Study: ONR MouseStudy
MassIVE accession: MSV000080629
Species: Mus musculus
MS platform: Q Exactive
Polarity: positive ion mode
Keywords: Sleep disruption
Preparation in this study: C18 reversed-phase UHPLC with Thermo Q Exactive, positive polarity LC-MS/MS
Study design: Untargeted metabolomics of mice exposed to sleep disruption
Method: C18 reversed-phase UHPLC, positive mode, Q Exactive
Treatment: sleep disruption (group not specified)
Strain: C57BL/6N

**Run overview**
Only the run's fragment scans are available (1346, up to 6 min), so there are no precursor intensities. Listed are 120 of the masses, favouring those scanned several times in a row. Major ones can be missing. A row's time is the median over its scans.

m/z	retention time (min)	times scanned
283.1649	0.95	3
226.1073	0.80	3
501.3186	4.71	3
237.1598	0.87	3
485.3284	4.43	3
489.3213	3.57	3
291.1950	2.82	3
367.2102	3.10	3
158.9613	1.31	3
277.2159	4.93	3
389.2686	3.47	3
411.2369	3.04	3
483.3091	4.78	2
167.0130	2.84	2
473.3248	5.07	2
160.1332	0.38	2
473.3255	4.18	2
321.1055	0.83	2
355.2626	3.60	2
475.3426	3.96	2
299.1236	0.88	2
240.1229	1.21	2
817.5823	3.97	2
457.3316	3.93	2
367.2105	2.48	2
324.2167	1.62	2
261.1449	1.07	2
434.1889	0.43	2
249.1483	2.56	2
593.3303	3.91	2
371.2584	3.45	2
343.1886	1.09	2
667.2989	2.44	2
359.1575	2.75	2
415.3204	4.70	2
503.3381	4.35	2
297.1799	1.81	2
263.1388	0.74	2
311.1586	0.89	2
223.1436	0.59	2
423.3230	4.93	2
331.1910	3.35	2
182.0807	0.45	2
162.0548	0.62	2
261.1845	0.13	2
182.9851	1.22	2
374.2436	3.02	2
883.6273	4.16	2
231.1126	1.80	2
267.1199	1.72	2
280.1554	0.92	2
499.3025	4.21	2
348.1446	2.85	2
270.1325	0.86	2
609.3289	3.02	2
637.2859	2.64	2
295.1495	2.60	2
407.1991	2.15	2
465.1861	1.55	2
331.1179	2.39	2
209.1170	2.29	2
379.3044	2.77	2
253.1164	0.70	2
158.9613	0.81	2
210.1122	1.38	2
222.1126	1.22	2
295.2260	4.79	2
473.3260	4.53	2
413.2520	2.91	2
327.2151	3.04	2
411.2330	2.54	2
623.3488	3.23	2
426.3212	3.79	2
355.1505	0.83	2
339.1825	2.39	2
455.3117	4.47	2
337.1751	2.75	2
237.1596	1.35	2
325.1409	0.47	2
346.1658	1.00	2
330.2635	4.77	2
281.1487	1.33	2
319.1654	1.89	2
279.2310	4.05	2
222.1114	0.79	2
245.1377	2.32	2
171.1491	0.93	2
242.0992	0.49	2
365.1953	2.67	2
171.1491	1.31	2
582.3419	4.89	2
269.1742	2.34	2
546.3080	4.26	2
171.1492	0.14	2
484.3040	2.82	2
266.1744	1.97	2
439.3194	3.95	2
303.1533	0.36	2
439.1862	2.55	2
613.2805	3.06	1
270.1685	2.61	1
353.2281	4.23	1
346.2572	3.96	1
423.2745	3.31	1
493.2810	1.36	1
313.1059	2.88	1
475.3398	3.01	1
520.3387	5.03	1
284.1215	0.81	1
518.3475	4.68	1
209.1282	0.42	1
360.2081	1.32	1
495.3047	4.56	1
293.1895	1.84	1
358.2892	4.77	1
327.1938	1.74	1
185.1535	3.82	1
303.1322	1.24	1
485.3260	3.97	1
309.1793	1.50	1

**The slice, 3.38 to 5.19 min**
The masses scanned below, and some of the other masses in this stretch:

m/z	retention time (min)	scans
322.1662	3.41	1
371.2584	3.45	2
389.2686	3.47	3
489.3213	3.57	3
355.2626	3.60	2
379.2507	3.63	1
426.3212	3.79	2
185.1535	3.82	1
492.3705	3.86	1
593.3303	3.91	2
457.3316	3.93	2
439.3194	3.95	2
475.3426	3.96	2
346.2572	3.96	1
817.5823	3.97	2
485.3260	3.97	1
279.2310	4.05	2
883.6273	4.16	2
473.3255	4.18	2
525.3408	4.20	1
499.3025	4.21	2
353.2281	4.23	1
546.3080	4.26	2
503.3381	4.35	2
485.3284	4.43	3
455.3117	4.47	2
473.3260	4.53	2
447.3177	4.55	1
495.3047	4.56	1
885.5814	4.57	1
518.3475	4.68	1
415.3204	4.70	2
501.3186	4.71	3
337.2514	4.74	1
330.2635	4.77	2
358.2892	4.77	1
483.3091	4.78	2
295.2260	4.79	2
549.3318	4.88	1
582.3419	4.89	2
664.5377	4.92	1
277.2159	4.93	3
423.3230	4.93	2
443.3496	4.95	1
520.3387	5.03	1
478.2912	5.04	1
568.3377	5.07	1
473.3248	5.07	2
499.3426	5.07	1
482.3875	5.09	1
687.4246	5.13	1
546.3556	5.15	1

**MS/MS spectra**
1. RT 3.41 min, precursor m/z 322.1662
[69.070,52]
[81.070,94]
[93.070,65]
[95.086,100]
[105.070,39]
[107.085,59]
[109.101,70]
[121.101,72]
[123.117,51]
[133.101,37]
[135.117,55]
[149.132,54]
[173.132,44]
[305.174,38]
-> Low-mass fragments fit 173.132 C13H17+, 149.132 C11H17+, 135.117 C10H15+, 123.117 C9H15+, 109.101 C8H13+, 107.085 C8H11+, 105.070 C8H9+, 95.086 C7H11+, 93.070 C7H9+, 81.070 C6H9+, 69.070 C5H9+. Tentative formulas, best first: C17H24NO5+ 0.24.

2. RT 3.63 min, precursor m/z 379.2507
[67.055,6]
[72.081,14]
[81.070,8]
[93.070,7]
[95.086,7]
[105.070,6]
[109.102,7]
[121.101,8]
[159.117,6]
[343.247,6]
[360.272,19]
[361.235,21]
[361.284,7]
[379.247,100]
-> Low-mass fragments fit 159.117 C12H15+, 109.102 C8H13+, 105.070 C8H9+, 95.086 C7H11+, 93.070 C7H9+, 81.070 C6H9+, 72.081 C4H10N+, 67.055 C5H7+.

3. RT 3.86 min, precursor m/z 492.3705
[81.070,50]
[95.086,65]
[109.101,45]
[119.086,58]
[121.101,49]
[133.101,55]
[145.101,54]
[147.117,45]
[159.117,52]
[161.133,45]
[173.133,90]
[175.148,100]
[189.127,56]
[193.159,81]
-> Ion formula probably C29H50NO5+. A better scan would help confirm this. (p = 0.83).
Fragment ions:
193.159 = C13H21O+
189.127 = C13H17O+
175.148 = C13H19+
173.133 = C13H17+
161.133 = C12H17+
159.117 = C12H15+
147.117 = C11H15+
145.101 = C11H13+
119.086 = C9H11+
109.101 = C8H13+
95.086 = C7H11+
81.070 = C6H9+

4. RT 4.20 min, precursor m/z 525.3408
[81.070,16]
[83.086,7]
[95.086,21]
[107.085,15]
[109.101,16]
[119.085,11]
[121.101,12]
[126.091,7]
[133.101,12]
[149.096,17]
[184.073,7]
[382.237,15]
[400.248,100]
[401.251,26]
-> Tentative formulas, best first: C29H49O8+ 0.55. Top candidate: [M+H]+ of C29H48O8. If C29H49O8+: peaks explained: 149.096 C10H13O+, 119.085 C9H11+, 109.101 C8H13+, 107.085 C8H11+, 95.086 C7H11+, 83.086 C6H11+, 81.070 C6H9+.

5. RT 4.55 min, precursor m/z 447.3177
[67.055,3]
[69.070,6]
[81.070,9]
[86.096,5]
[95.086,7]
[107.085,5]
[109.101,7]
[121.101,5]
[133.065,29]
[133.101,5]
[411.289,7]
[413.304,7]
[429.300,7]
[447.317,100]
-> Low-mass fragments fit 109.101 C8H13+, 107.085 C8H11+, 95.086 C7H11+, 86.096 C5H12N+, 81.070 C6H9+, 69.070 C5H9+, 67.055 C5H7+. Commonly read as 86.096 (leucine or isoleucine immonium), though other structures fit.

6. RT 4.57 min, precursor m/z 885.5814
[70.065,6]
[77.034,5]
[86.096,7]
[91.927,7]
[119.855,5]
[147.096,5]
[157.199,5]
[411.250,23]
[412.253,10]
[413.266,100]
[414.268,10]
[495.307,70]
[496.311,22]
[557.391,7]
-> Low-mass fragments fit 86.096 C5H12N+, 70.065 C4H8N+.

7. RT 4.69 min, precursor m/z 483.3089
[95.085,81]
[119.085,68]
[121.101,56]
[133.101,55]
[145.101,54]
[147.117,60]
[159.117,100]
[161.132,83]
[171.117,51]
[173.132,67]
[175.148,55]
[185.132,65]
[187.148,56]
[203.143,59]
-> Ion formula C30H43O5+; adduct and structure open. (p = 0.99).
Fragment ions:
203.143 = C14H19O+
187.148 = C14H19+
185.132 = C14H17+
175.148 = C13H19+
173.132 = C13H17+
171.117 = C13H15+
161.132 = C12H17+
159.117 = C12H15+
147.117 = C11H15+
145.101 = C11H13+
119.085 = C9H11+
95.085 = C7H11+

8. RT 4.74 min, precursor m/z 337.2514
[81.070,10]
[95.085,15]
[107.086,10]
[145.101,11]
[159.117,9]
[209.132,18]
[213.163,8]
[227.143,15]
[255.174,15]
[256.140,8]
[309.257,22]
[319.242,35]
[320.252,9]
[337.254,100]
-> Ion formula C24H33O+; adduct and structure open. Possibly formed in the source. (p = 0.90).
Fragment ions:
337.254 = precursor
319.242 = C24H31+ (H2O lost)
309.257 = C23H33+ (CO lost)
255.174 = C18H23O+ (C6H10 lost)
227.143 = C16H19O+
213.163 = C16H21+
209.132 = C16H17+
159.117 = C12H15+
145.101 = C11H13+
107.086 = C8H11+
95.085 = C7H11+
81.070 = C6H9+

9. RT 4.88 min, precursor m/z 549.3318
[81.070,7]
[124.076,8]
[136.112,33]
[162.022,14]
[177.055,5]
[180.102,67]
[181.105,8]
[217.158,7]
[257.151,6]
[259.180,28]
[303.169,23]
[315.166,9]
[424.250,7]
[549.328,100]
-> Low-mass fragments fit 136.112 C9H14N+, 81.070 C6H9+.

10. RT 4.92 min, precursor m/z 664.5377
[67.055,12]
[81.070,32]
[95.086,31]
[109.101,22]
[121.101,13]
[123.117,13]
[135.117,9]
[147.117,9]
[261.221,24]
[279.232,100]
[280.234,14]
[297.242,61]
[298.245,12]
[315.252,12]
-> Likely formula C36H70O9 ([M+NH4]+, ion C36H74NO9+). (p = 0.93). Likely class: Fatty Acyls.
Fragment ions:
315.252 = C18H35O4+
297.242 = C18H33O3+
279.232 = C18H31O2+
261.221 = C18H29O+
147.117 = C11H15+
135.117 = C10H15+
123.117 = C9H15+
109.101 = C8H13+
95.086 = C7H11+
81.070 = C6H9+
67.055 = C5H7+

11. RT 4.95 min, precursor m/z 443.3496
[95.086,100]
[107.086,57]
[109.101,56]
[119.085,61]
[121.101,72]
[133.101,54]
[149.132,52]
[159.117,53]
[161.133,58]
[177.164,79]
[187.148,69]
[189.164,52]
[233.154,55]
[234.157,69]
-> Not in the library, but it fragments like Betulonic acid (C=C(C)C1CCC2(C(=O)O)CCC3(C)C(CCC4C5(C)CCC(=O)C(C)(C)C5CCC43C)C12) offset by -12.0000 = -C. (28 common, 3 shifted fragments) Ion C29H47O3+, neutral C29H46O3. The scaffold is a hypothesis.
Fragment ions:
233.154 = C15H21O2+
189.164 = C14H21+
187.148 = C14H19+
177.164 = C13H21+
161.133 = C12H17+
159.117 = C12H15+
149.132 = C11H17+
119.085 = C9H11+
109.101 = C8H13+
107.086 = C8H11+
95.086 = C7H11+

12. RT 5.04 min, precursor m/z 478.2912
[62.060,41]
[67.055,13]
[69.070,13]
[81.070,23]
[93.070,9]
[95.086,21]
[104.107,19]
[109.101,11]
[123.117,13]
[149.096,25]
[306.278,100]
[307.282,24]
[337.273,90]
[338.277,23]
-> Ion formula C23H45NO7P+; adduct and structure open. (p = 1.00). Likely class: Glycerophospholipids.
Fragment ions:
337.273 = C21H37O3+
306.278 = C20H36NO+
149.096 = C10H13O+
123.117 = C9H15+
109.101 = C8H13+
104.107 = C5H14NO+
95.086 = C7H11+
93.070 = C7H9+
81.070 = C6H9+
69.070 = C5H9+
67.055 = C5H7+
62.060 = C2H8NO+

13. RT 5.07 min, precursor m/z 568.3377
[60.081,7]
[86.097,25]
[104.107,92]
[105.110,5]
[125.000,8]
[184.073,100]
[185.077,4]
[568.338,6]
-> Level 3: LPC 22:6 | C30H50NO7P | [M+H]+.
Fragment ions:
568.338 = precursor
184.073 = C5H15NO4P+
125.000 = C2H6O4P+
104.107 = C5H14NO+
86.097 = C5H12N+
60.081 = C3H10N+

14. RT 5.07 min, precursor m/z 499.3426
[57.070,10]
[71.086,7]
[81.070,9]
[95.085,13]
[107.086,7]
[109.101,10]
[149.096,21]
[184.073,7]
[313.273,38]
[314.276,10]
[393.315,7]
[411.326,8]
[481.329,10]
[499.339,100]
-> Formula only (level 4): ion C31H47O5+; adduct uncertain.
Fragment ions:
499.339 = precursor
481.329 = C31H45O4+ (H2O lost)
411.326 = C28H43O2+ (C3H4O3 lost)
393.315 = C28H41O+
313.273 = C19H37O3+
149.096 = C10H13O+
109.101 = C8H13+
107.086 = C8H11+
95.085 = C7H11+
81.070 = C6H9+
71.086 = C5H11+
57.070 = C4H9+

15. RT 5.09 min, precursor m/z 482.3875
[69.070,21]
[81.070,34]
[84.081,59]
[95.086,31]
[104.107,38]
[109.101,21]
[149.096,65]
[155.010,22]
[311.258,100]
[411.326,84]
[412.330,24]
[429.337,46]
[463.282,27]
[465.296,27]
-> Ion formula C28H52NO5+; adduct and structure open. (p = 0.98). Likely class: Steroids and steroid derivatives.
Fragment ions:
429.337 = C28H45O3+ (2 H2O + NH3 lost)
411.326 = C28H43O2+
311.258 = C19H35O3+
149.096 = C10H13O+
109.101 = C8H13+
95.086 = C7H11+
81.070 = C6H9+
69.070 = C5H9+

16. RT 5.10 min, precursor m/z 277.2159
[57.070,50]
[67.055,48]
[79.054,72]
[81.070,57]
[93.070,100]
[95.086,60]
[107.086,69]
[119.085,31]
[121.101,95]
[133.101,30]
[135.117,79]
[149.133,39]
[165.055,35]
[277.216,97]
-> FA 18:3;O, C18H30O3, [M+H-H2O]+ (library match). The places of the oxygens and of any double bond are not determined. Belongs to fatty acid.
Fragment ions:
277.216 = precursor
149.133 = C11H17+
135.117 = C10H15+
119.085 = C9H11+
107.086 = C8H11+
95.086 = C7H11+
93.070 = C7H9+
81.070 = C6H9+
79.054 = C6H7+
67.055 = C5H7+
57.070 = C4H9+

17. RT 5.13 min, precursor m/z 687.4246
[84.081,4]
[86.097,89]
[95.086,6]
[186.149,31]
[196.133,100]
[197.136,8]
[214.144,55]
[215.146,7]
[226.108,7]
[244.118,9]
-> Low-mass fragments fit 95.086 C7H11+, 86.097 C5H12N+. Commonly read as 86.097 (leucine or isoleucine immonium), though other structures fit.

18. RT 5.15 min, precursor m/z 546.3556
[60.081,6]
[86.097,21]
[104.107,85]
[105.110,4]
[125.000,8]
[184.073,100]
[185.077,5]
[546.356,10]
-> lysophosphatidylcholine; LPC 20:3; C28H52NO7P; [M+H]+. The chain is known only by its carbons and double bonds.
Fragment ions:
546.356 = precursor
184.073 = C5H15NO4P+
125.000 = C2H6O4P+
104.107 = C5H14NO+
86.097 = C5H12N+
60.081 = C3H10N+

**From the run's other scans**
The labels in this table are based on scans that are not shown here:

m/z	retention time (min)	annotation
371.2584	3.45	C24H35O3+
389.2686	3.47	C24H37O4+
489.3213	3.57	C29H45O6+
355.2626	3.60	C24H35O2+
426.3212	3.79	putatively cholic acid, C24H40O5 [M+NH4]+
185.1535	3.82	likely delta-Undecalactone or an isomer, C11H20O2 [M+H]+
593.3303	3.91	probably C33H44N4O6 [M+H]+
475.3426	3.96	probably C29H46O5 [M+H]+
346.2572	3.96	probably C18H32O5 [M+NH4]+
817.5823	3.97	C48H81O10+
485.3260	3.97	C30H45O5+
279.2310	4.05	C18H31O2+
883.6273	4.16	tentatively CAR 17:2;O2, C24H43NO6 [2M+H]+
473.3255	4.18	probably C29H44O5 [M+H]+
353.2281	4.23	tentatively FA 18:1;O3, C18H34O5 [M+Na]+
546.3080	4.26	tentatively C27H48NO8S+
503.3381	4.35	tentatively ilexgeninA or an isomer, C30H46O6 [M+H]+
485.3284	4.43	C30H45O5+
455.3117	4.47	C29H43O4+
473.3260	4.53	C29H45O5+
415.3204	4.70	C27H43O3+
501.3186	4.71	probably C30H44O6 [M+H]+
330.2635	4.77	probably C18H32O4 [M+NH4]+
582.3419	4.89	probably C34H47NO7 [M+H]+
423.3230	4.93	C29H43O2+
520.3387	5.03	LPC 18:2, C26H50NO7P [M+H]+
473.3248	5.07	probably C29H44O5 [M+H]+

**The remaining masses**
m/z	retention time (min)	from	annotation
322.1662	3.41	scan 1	unknown
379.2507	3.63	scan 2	unknown
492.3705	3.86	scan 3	tentatively C29H50NO5+
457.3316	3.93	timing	probably [M+H-H2O]+ of the molecule that gives 475.3426 (C29H46O5)
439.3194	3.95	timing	probably [M+H-2H2O]+ of the molecule that gives 475.3426 (C29H46O5)
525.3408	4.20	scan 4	unknown
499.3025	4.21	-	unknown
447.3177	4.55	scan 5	unknown
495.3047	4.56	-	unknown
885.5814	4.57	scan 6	unknown
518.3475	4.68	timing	probably [M+NH4]+ of the molecule that gives 501.3186 (C30H44O6)
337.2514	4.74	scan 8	C24H33O+
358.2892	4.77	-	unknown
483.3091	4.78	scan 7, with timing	probably [M+H-H2O]+ of the molecule that gives 501.3186 (C30H44O6)
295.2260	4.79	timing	probably [M+H-H2O]+ of the molecule that gives 330.2635 (C18H32O4)
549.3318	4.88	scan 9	unknown
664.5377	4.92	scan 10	probably C36H70O9 [M+NH4]+
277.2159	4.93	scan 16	putatively FA 18:3;O, C18H30O3 [M+H-H2O]+
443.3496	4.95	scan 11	C29H47O3+
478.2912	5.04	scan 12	C23H45NO7P+
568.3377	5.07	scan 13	LPC 22:6, C30H50NO7P [M+H]+
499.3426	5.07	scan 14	C31H47O5+
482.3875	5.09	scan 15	C28H52NO5+
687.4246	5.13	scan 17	unknown
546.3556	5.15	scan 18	LPC 20:3, C28H52NO7P [M+H]+

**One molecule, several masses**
- At 3.96 min, 3 masses probably come from one molecule, C29H46O5: 475.3426 [M+H]+, 457.3316 [M+H-H2O]+ and 439.3194 [M+H-2H2O]+.
- At 4.71 min, 3 masses probably come from one molecule, C30H44O6: 501.3186 [M+H]+, 518.3475 [M+NH4]+ and 483.3091 [M+H-H2O]+.
- At 4.77 min, 2 masses probably come from one molecule, C18H32O4: 330.2635 [M+NH4]+ and 295.2260 [M+H-H2O]+.